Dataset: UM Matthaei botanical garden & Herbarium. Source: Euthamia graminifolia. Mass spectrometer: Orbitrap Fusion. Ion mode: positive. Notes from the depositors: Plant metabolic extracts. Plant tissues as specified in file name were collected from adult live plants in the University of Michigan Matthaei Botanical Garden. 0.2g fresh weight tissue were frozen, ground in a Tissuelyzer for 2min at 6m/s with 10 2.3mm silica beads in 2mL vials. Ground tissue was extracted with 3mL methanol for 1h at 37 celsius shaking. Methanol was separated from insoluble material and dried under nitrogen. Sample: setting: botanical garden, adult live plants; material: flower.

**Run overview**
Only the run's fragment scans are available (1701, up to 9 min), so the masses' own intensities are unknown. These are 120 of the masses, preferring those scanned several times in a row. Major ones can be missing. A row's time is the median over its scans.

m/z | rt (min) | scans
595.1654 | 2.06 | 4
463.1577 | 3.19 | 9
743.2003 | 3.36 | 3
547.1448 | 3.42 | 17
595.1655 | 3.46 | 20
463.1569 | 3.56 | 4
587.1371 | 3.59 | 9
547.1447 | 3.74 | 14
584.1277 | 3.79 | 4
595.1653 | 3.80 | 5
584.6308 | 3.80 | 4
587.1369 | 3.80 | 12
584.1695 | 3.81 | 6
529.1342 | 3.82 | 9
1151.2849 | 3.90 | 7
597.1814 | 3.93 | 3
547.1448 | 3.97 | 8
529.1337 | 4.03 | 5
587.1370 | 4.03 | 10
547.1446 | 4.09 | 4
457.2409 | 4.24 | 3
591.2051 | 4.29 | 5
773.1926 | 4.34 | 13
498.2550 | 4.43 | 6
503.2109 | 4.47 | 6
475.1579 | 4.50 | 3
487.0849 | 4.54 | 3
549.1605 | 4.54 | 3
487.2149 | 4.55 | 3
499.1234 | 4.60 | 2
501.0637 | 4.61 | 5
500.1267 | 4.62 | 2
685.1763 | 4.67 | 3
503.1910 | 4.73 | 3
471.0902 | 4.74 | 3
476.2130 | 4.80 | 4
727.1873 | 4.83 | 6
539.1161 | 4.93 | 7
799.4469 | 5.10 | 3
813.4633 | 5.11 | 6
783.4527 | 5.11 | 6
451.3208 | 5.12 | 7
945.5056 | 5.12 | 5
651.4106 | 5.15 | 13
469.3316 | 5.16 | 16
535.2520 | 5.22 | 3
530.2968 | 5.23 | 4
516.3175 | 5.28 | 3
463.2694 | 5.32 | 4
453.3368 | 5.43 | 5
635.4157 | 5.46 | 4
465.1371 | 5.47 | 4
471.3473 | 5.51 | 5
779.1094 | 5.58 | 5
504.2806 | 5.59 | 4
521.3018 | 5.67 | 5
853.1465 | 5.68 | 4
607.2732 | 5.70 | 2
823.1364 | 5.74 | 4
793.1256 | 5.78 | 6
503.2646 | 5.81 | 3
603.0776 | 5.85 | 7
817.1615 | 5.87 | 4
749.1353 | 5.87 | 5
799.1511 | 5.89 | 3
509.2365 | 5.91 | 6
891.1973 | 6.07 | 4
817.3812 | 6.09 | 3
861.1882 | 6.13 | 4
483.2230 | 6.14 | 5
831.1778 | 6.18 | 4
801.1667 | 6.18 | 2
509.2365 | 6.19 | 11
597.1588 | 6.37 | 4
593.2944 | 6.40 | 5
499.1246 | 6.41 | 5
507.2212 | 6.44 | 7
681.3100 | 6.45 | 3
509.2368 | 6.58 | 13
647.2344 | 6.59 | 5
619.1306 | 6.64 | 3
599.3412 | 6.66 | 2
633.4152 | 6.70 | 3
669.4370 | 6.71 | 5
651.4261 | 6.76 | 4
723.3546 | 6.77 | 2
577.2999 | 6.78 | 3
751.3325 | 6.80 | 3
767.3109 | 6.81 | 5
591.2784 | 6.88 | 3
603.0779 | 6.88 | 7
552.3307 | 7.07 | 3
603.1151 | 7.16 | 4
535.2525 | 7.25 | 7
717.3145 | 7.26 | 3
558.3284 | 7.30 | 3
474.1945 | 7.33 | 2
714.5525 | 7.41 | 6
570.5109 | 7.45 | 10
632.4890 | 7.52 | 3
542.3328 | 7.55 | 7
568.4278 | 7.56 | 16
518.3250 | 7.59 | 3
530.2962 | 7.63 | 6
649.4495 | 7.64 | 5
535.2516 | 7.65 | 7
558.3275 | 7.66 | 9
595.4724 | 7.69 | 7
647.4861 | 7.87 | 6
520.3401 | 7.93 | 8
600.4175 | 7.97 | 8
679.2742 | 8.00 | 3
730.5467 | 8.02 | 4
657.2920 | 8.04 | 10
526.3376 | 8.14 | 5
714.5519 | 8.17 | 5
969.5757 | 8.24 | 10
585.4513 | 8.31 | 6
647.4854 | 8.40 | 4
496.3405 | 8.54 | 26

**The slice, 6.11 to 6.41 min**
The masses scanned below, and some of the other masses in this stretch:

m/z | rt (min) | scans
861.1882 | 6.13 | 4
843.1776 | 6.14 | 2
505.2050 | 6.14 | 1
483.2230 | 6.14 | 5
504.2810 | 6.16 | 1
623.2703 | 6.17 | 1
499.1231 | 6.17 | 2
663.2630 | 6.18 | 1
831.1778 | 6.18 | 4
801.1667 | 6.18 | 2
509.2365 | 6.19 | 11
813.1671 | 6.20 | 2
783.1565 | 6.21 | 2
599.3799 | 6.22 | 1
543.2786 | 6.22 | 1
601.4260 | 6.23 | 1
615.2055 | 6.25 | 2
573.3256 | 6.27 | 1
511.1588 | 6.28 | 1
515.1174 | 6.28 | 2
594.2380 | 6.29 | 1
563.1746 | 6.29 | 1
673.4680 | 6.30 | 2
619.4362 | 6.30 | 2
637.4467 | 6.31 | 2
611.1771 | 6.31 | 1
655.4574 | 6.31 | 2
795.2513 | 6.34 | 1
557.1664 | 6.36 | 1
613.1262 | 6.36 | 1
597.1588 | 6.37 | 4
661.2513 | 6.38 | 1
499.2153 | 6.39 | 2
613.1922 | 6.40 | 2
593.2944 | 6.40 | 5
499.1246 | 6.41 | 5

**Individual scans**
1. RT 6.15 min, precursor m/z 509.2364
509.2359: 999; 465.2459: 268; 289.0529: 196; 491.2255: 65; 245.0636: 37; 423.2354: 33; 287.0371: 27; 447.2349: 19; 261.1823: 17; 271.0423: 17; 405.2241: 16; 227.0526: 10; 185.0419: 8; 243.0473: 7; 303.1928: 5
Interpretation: Likely formula C24H38O10 ([M+Na]+, ion C24H38NaO10+). Estimated probability 0.99.
Peak assignments:
  245.0636 C8H14NaO7+
  261.1823 C15H26NaO2+
  271.0423 C9H12NaO8+
  287.0371 C9H12NaO9+
  289.0529 C9H14NaO9+
  405.2241 C21H34NaO6+
  423.2354 C21H36NaO7+
  447.2349 C23H36NaO7+
  465.2459 C23H38NaO8+
  491.2255 C24H36NaO9+
  509.2359 C24H38NaO10+ precursor

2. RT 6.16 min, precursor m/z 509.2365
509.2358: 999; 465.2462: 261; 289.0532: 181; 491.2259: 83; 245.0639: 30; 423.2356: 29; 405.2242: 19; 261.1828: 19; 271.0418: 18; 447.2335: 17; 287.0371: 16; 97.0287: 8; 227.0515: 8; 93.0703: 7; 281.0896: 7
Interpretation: Likely formula C24H38O10 ([M+Na]+, ion C24H38NaO10+). Estimated probability 0.99.
Peak assignments:
  245.0639 C8H14NaO7+
  261.1828 C15H26NaO2+
  271.0418 C9H12NaO8+
  287.0371 C9H12NaO9+
  289.0532 C9H14NaO9+
  405.2242 C21H34NaO6+
  423.2356 C21H36NaO7+
  465.2462 C23H38NaO8+
  491.2259 C24H36NaO9+
  509.2358 C24H38NaO10+ precursor

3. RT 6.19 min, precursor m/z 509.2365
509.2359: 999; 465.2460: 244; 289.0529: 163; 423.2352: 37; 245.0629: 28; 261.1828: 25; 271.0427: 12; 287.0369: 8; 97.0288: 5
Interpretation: Likely formula C24H38O10 ([M+Na]+, ion C24H38NaO10+). Estimated probability 0.98.
Peak assignments:
  245.0629 C8H14NaO7+
  261.1828 C15H26NaO2+
  271.0427 C9H12NaO8+
  289.0529 C9H14NaO9+
  423.2352 C21H36NaO7+
  465.2460 C23H38NaO8+
  509.2359 C24H38NaO10+ precursor

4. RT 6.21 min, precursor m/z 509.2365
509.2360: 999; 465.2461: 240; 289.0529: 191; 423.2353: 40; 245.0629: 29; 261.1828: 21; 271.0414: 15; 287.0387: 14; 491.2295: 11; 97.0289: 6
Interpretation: Likely formula C24H38O10 ([M+Na]+, ion C24H38NaO10+). Estimated probability 0.97.
Peak assignments:
  245.0629 C8H14NaO7+
  261.1828 C15H26NaO2+
  287.0387 C9H12NaO9+
  289.0529 C9H14NaO9+
  423.2353 C21H36NaO7+
  465.2461 C23H38NaO8+
  509.2360 C24H38NaO10+ precursor

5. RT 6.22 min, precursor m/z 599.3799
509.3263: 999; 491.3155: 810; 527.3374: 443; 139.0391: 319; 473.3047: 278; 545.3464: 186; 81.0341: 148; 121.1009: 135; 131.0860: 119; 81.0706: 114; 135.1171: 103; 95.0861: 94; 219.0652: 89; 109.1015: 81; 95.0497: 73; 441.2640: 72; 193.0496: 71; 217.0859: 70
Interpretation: Likely formula C32H54O10 ([M+H]+, ion C32H55O10+). Estimated probability 0.93.
Peak assignments:
  81.0341 C5H5O+
  81.0706 C6H9+
  95.0497 C6H7O+
  95.0861 C7H11+
  109.1015 C8H13+
  121.1009 C9H13+
  131.0860 C10H11+
  135.1171 C10H15+
  139.0391 C7H7O3+
  193.0496 C10H9O4+
  217.0859 C13H13O3+
  219.0652 C12H11O4+
  509.3263 C32H45O5+
  527.3374 C32H47O6+
  545.3464 C32H49O7+

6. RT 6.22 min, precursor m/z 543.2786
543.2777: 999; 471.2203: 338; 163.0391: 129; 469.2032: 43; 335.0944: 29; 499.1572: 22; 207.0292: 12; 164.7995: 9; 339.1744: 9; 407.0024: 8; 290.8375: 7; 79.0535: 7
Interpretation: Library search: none. Candidate ion formulas, none certain: C25H44NaO11+ 0.53. Top candidate: [M+Na]+ of C25H44O11. Assuming C25H44NaO11+: fragment formulas: 471.2203 C21H36NaO10+, 469.2032 C21H34NaO10+, 335.0944 C11H20NaO10+, 163.0391 C9H7O3+.

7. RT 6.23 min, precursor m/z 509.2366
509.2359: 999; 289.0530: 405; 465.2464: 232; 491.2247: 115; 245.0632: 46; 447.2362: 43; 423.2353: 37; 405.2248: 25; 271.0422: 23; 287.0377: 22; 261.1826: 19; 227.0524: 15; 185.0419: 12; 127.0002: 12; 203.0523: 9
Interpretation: Likely formula C24H38O10 ([M+Na]+, ion C24H38NaO10+). Estimated probability 0.99.
Peak assignments:
  245.0632 C8H14NaO7+
  261.1826 C15H26NaO2+
  271.0422 C9H12NaO8+
  287.0377 C9H12NaO9+
  289.0530 C9H14NaO9+
  405.2248 C21H34NaO6+
  423.2353 C21H36NaO7+
  447.2362 C23H36NaO7+
  465.2464 C23H38NaO8+
  491.2247 C24H36NaO9+
  509.2359 C24H38NaO10+ precursor

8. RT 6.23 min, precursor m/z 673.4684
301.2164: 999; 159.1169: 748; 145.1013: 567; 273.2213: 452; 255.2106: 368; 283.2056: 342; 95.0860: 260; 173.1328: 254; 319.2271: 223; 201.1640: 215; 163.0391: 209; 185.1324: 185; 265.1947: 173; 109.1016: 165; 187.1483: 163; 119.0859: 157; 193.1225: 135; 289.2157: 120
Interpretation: Composition C40H65O8+; not identified further. Estimated probability 0.99.
Structure candidates for C20H32O4 [2M+H]+, most likely first:
  C=C1CCC2C(C)(CO)C(O)CCC2(C)C1CCC(C)=CC(=O)O 0.06
  CC(=CC(=O)O)CCC1C(C)=CCC2C(C)(CO)CC(O)CC12C 0.05
  not listed 0.89
Peak assignments:
  95.0860 C7H11+
  109.1016 C8H13+
  119.0859 C9H11+
  145.1013 C11H13+
  159.1169 C12H15+
  163.0391 C9H7O3+
  173.1328 C13H17+
  185.1324 C14H17+
  187.1483 C14H19+
  193.1225 C12H17O2+
  201.1640 C15H21+
  255.2106 C19H27+
  265.1947 C20H25+
  273.2213 C19H29O+
  283.2056 C20H27O+
  289.2157 C19H29O2+
  301.2164 C20H29O2+
  319.2271 C20H31O3+

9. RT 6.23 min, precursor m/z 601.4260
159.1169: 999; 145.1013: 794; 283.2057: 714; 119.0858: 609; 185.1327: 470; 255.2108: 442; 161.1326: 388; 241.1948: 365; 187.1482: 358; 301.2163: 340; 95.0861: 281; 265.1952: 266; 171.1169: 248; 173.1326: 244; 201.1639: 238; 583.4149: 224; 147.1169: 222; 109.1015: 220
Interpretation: Composition C40H57O4+; not identified further. Estimated probability 0.96.
Peak assignments:
  95.0861 C7H11+
  109.1015 C8H13+
  119.0858 C9H11+
  145.1013 C11H13+
  147.1169 C11H15+
  159.1169 C12H15+
  161.1326 C12H17+
  171.1169 C13H15+
  173.1326 C13H17+
  185.1327 C14H17+
  187.1482 C14H19+
  201.1639 C15H21+
  241.1948 C18H25+
  255.2108 C19H27+
  265.1952 C20H25+
  283.2057 C20H27O+
  301.2163 C20H29O2+
  583.4149 C40H55O3+

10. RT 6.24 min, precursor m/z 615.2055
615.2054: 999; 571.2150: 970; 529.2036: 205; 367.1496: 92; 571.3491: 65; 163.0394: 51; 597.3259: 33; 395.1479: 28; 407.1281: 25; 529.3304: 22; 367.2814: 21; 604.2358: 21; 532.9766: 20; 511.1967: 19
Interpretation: Likely formula C29H36O13 ([M+Na]+, ion C29H36NaO13+). Estimated probability 0.95.
Peak assignments:
  163.0394 C9H7O3+
  529.2036 C26H34NaO10+
  571.2150 C28H36NaO11+
  615.2054 C29H36NaO13+ precursor

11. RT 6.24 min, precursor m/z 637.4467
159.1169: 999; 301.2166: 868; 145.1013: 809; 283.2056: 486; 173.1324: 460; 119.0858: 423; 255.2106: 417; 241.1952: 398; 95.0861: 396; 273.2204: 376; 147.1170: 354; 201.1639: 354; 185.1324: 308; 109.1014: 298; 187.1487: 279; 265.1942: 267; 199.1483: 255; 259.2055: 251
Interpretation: Composition C40H61O6+; not identified further. Estimated probability 0.97.
Peak assignments:
  95.0861 C7H11+
  109.1014 C8H13+
  119.0858 C9H11+
  145.1013 C11H13+
  147.1170 C11H15+
  159.1169 C12H15+
  173.1324 C13H17+
  185.1324 C14H17+
  187.1487 C14H19+
  199.1483 C15H19+
  201.1639 C15H21+
  241.1952 C18H25+
  255.2106 C19H27+
  259.2055 C18H27O+
  283.2056 C20H27O+
  301.2166 C20H29O2+

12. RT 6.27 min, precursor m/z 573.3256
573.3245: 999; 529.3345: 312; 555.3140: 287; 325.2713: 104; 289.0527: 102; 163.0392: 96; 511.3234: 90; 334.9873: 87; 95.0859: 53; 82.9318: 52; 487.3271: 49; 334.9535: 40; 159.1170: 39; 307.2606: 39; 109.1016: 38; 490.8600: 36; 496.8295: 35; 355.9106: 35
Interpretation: Formula only (level 4): C27H50O11, [M+Na]+.
Peak assignments:
  95.0859 C7H11+
  109.1016 C8H13+
  159.1170 C12H15+
  163.0392 C9H7O3+
  289.0527 C9H14NaO9+
  307.2606 C18H36NaO2+
  325.2713 C18H38NaO3+
  487.3271 C26H47O8+
  511.3234 C26H48NaO8+
  529.3345 C26H50NaO9+
  555.3140 C27H48NaO10+
  573.3245 C27H50NaO11+ precursor

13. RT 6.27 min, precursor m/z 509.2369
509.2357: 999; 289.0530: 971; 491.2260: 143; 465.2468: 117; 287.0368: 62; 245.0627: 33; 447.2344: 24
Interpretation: Likely formula C24H38O10 ([M+Na]+, ion C24H38NaO10+). Estimated probability 0.99.
Peak assignments:
  287.0368 C9H12NaO9+
  289.0530 C9H14NaO9+
  465.2468 C23H38NaO8+
  491.2260 C24H36NaO9+
  509.2357 C24H38NaO10+ precursor

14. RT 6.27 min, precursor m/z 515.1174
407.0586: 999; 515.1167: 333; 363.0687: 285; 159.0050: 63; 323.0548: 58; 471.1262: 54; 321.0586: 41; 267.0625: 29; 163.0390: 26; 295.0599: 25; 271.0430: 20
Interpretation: Likely formula C23H24O12 ([M+Na]+, ion C23H24NaO12+). Estimated probability 0.94.
Peak assignments:
  159.0050 C7H4NaO3+
  321.0586 C13H14NaO8+
  323.0548 C18H11O6+
  363.0687 C15H16NaO9+
  407.0586 C16H16NaO11+
  471.1262 C22H24NaO10+
  515.1167 C23H24NaO12+ precursor

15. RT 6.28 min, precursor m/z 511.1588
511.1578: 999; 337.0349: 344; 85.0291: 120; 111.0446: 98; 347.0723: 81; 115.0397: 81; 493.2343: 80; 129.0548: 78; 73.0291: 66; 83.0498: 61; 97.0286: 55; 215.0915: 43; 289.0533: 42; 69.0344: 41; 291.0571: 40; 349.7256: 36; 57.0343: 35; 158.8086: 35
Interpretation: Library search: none. No confident formula. Small ions: 129.0548 C6H9O3+, 115.0397 C5H7O3+, 111.0446 C6H7O2+, 97.0286 C5H5O2+, 85.0291 C4H5O2+, 83.0498 C5H7O+, 73.0291 C3H5O2+.

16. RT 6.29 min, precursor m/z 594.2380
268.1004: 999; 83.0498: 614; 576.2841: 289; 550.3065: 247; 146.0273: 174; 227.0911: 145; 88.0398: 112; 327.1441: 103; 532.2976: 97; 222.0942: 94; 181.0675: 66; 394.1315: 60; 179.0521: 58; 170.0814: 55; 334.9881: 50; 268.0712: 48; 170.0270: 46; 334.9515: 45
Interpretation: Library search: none. No confident formula. Small ions: 170.0814 C8H12NO3+, 88.0398 C3H6NO2+, 83.0498 C5H7O+.

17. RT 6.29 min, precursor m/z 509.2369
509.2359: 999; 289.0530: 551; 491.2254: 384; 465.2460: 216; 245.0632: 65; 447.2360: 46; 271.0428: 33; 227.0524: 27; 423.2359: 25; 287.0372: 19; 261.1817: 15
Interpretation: Likely formula C24H38O10 ([M+Na]+, ion C24H38NaO10+). Estimated probability 0.99.
Peak assignments:
  227.0524 C8H12NaO6+
  245.0632 C8H14NaO7+
  271.0428 C9H12NaO8+
  289.0530 C9H14NaO9+
  423.2359 C21H36NaO7+
  447.2360 C23H36NaO7+
  465.2460 C23H38NaO8+
  491.2254 C24H36NaO9+
  509.2359 C24H38NaO10+ precursor

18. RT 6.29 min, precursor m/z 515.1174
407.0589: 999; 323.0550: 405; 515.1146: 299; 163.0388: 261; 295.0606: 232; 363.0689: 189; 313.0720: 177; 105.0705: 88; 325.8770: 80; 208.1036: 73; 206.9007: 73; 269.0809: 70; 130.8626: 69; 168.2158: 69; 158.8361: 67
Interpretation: Ion formula probably C23H24NaO12+. This scan alone may not settle the call. Estimated probability 0.67.
Peak assignments:
  105.0705 C8H9+
  163.0388 C9H7O3+
  269.0809 C16H13O4+
  295.0606 C17H11O5+
  313.0720 C17H13O6+
  323.0550 C18H11O6+
  363.0689 C15H16NaO9+
  407.0589 C16H16NaO11+
  515.1146 C23H24NaO12+ precursor

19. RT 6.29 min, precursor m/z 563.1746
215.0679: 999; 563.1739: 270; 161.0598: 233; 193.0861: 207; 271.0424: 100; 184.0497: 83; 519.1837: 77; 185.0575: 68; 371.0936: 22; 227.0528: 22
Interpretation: Ion formula probably C25H32NaO13+. Estimated probability 0.51.
Peak assignments:
  161.0598 C10H9O2+
  185.0575 C10H10NaO2+
  193.0861 C11H13O3+
  215.0679 C11H12NaO3+
  271.0424 C9H12NaO8+
  519.1837 C24H32NaO11+
  563.1739 C25H32NaO13+ precursor

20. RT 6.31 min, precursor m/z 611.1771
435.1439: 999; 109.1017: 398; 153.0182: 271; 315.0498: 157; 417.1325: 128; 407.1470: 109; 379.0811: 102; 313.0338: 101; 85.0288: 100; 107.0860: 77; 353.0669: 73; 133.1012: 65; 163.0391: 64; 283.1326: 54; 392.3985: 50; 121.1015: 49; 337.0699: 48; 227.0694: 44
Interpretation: Ion formula probably C31H31O13+. Estimated probability 0.83.
Structure candidates for C31H30O13 [M+H]+, most likely first:
  Cc1cc(Oc2cc(-c3cc(=O)c4c(O)cc(OC5OC(C(=O)O)C(O)C(O)C5O)cc4o3)ccc2O)c(C(C)C)cc1O 0.13
  Cc1cc(Oc2ccc(-c3cc(=O)c4c(O)cc(OC5OC(C(=O)O)C(O)C(O)C5O)cc4o3)cc2O)c(C(C)C)cc1O 0.06
  not listed 0.81
Peak assignments:
  85.0288 C4H5O2+
  107.0860 C8H11+
  109.1017 C8H13+
  121.1015 C9H13+
  133.1012 C10H13+
  153.0182 C7H5O4+
  163.0391 C9H7O3+
  283.1326 C18H19O3+
  313.0338 C16H9O7+
  315.0498 C16H11O7+
  337.0699 C19H13O6+
  353.0669 C19H13O7+
  379.0811 C21H15O7+
  417.1325 C25H21O6+
  435.1439 C25H23O7+

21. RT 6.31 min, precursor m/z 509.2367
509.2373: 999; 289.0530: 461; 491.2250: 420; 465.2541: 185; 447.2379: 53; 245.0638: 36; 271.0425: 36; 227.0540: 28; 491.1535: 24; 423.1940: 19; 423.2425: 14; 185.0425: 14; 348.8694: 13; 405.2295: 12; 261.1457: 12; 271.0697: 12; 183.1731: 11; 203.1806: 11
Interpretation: Likely formula C24H38O10 ([M+Na]+, ion C24H38NaO10+). Estimated probability 0.98.
Peak assignments:
  245.0638 C8H14NaO7+
  271.0425 C9H12NaO8+
  289.0530 C9H14NaO9+
  491.2250 C24H36NaO9+
  509.2373 C24H38NaO10+ precursor

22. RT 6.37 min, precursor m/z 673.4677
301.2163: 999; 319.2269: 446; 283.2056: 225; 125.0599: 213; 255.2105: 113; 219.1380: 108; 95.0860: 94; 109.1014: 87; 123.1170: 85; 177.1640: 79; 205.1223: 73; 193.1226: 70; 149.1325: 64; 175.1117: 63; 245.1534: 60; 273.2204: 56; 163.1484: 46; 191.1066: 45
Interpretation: Composition C40H65O8+; not identified further. Estimated probability 0.99. Likely class: Prenol lipids.
Peak assignments:
  95.0860 C7H11+
  109.1014 C8H13+
  123.1170 C9H15+
  125.0599 C7H9O2+
  149.1325 C11H17+
  163.1484 C12H19+
  175.1117 C12H15O+
  177.1640 C13H21+
  191.1066 C12H15O2+
  193.1226 C12H17O2+
  205.1223 C13H17O2+
  219.1380 C14H19O2+
  245.1534 C16H21O2+
  255.2105 C19H27+
  283.2056 C20H27O+
  301.2163 C20H29O2+
  319.2269 C20H31O3+

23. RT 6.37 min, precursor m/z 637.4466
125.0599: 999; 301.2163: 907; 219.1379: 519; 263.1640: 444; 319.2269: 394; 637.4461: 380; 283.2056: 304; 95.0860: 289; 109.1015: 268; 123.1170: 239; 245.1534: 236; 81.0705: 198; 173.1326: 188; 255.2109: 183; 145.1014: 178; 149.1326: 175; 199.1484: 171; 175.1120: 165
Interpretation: Composition C40H61O6+; not identified further. Estimated probability 0.99.
Peak assignments:
  81.0705 C6H9+
  95.0860 C7H11+
  109.1015 C8H13+
  123.1170 C9H15+
  125.0599 C7H9O2+
  145.1014 C11H13+
  149.1326 C11H17+
  173.1326 C13H17+
  175.1120 C12H15O+
  199.1484 C15H19+
  219.1379 C14H19O2+
  245.1534 C16H21O2+
  255.2109 C19H27+
  263.1640 C16H23O3+
  283.2056 C20H27O+
  301.2163 C20H29O2+
  319.2269 C20H31O3+
  637.4461 C40H61O6+ precursor

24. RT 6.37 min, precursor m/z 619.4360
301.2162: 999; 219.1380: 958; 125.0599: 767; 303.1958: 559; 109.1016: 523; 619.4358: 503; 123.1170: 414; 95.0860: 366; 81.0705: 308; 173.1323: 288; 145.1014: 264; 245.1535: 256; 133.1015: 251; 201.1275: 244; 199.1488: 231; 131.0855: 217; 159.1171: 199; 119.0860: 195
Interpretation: Ion formula probably C40H59O5+. Estimated probability 0.89.
Peak assignments:
  81.0705 C6H9+
  95.0860 C7H11+
  109.1016 C8H13+
  119.0860 C9H11+
  123.1170 C9H15+
  125.0599 C7H9O2+
  131.0855 C10H11+
  133.1015 C10H13+
  145.1014 C11H13+
  159.1171 C12H15+
  173.1323 C13H17+
  199.1488 C15H19+
  201.1275 C14H17O+
  219.1380 C14H19O2+
  245.1535 C16H21O2+
  301.2162 C20H29O2+
  303.1958 C19H27O3+
  619.4358 C40H59O5+ precursor

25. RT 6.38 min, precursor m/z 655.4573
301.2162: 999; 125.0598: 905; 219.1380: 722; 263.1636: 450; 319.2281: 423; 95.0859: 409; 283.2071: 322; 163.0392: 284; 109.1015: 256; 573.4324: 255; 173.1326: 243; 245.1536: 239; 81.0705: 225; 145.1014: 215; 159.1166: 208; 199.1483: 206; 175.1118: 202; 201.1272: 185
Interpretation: Ion formula probably C40H63O7+. Estimated probability 0.83.
Peak assignments:
  81.0705 C6H9+
  95.0859 C7H11+
  109.1015 C8H13+
  125.0598 C7H9O2+
  145.1014 C11H13+
  159.1166 C12H15+
  163.0392 C9H7O3+
  173.1326 C13H17+
  175.1118 C12H15O+
  199.1483 C15H19+
  201.1272 C14H17O+
  219.1380 C14H19O2+
  245.1536 C16H21O2+
  263.1636 C16H23O3+
  283.2071 C20H27O+
  301.2162 C20H29O2+
  319.2281 C20H31O3+
  573.4324 C39H57O3+

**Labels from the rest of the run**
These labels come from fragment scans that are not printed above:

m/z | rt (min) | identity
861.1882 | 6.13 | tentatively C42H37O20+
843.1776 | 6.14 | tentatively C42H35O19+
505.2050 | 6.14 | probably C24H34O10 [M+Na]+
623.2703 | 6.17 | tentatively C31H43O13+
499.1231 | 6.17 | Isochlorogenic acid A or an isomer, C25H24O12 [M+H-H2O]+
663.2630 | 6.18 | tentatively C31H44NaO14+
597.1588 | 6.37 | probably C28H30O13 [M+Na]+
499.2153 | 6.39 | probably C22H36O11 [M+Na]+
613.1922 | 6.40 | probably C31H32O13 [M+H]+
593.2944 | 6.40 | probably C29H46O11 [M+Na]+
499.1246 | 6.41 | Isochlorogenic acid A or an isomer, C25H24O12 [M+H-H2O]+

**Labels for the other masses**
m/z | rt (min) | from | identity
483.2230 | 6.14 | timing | probably [M+H]+ of the molecule that gives 505.2050 (C24H34O10)
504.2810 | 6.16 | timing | probably [M+NH4]+ of the molecule that gives 509.2365 (C24H38O10)
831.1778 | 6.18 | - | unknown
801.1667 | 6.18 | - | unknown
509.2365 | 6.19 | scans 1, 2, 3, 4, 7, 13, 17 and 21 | probably C24H38O10 [M+Na]+
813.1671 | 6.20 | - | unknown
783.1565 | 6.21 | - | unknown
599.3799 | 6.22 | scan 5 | probably C32H54O10 [M+H]+
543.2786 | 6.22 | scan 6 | unknown
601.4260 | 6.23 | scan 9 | C40H57O4+
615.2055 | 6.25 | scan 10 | probably C29H36O13 [M+Na]+
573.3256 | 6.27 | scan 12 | probably C27H50O11 [M+Na]+
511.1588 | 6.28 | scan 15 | unknown
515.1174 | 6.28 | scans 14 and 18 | probably C23H24O12 [M+Na]+
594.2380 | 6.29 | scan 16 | unknown
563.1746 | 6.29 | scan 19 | tentatively C25H32NaO13+
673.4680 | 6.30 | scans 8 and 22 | C40H65O8+
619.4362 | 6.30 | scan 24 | tentatively C40H59O5+
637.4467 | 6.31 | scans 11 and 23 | C40H61O6+
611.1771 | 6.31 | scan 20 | tentatively C31H31O13+
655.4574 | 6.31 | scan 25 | tentatively C40H63O7+
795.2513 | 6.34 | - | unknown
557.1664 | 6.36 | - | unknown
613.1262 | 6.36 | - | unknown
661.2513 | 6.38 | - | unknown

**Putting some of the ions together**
- At 6.14 min, 2 masses probably come from one molecule, C24H34O10: 505.2050 [M+Na]+ and 483.2230 [M+H]+.
- At 6.19 min, 2 masses probably come from one molecule, C24H38O10: 509.2365 [M+Na]+ and 504.2810 [M+NH4]+.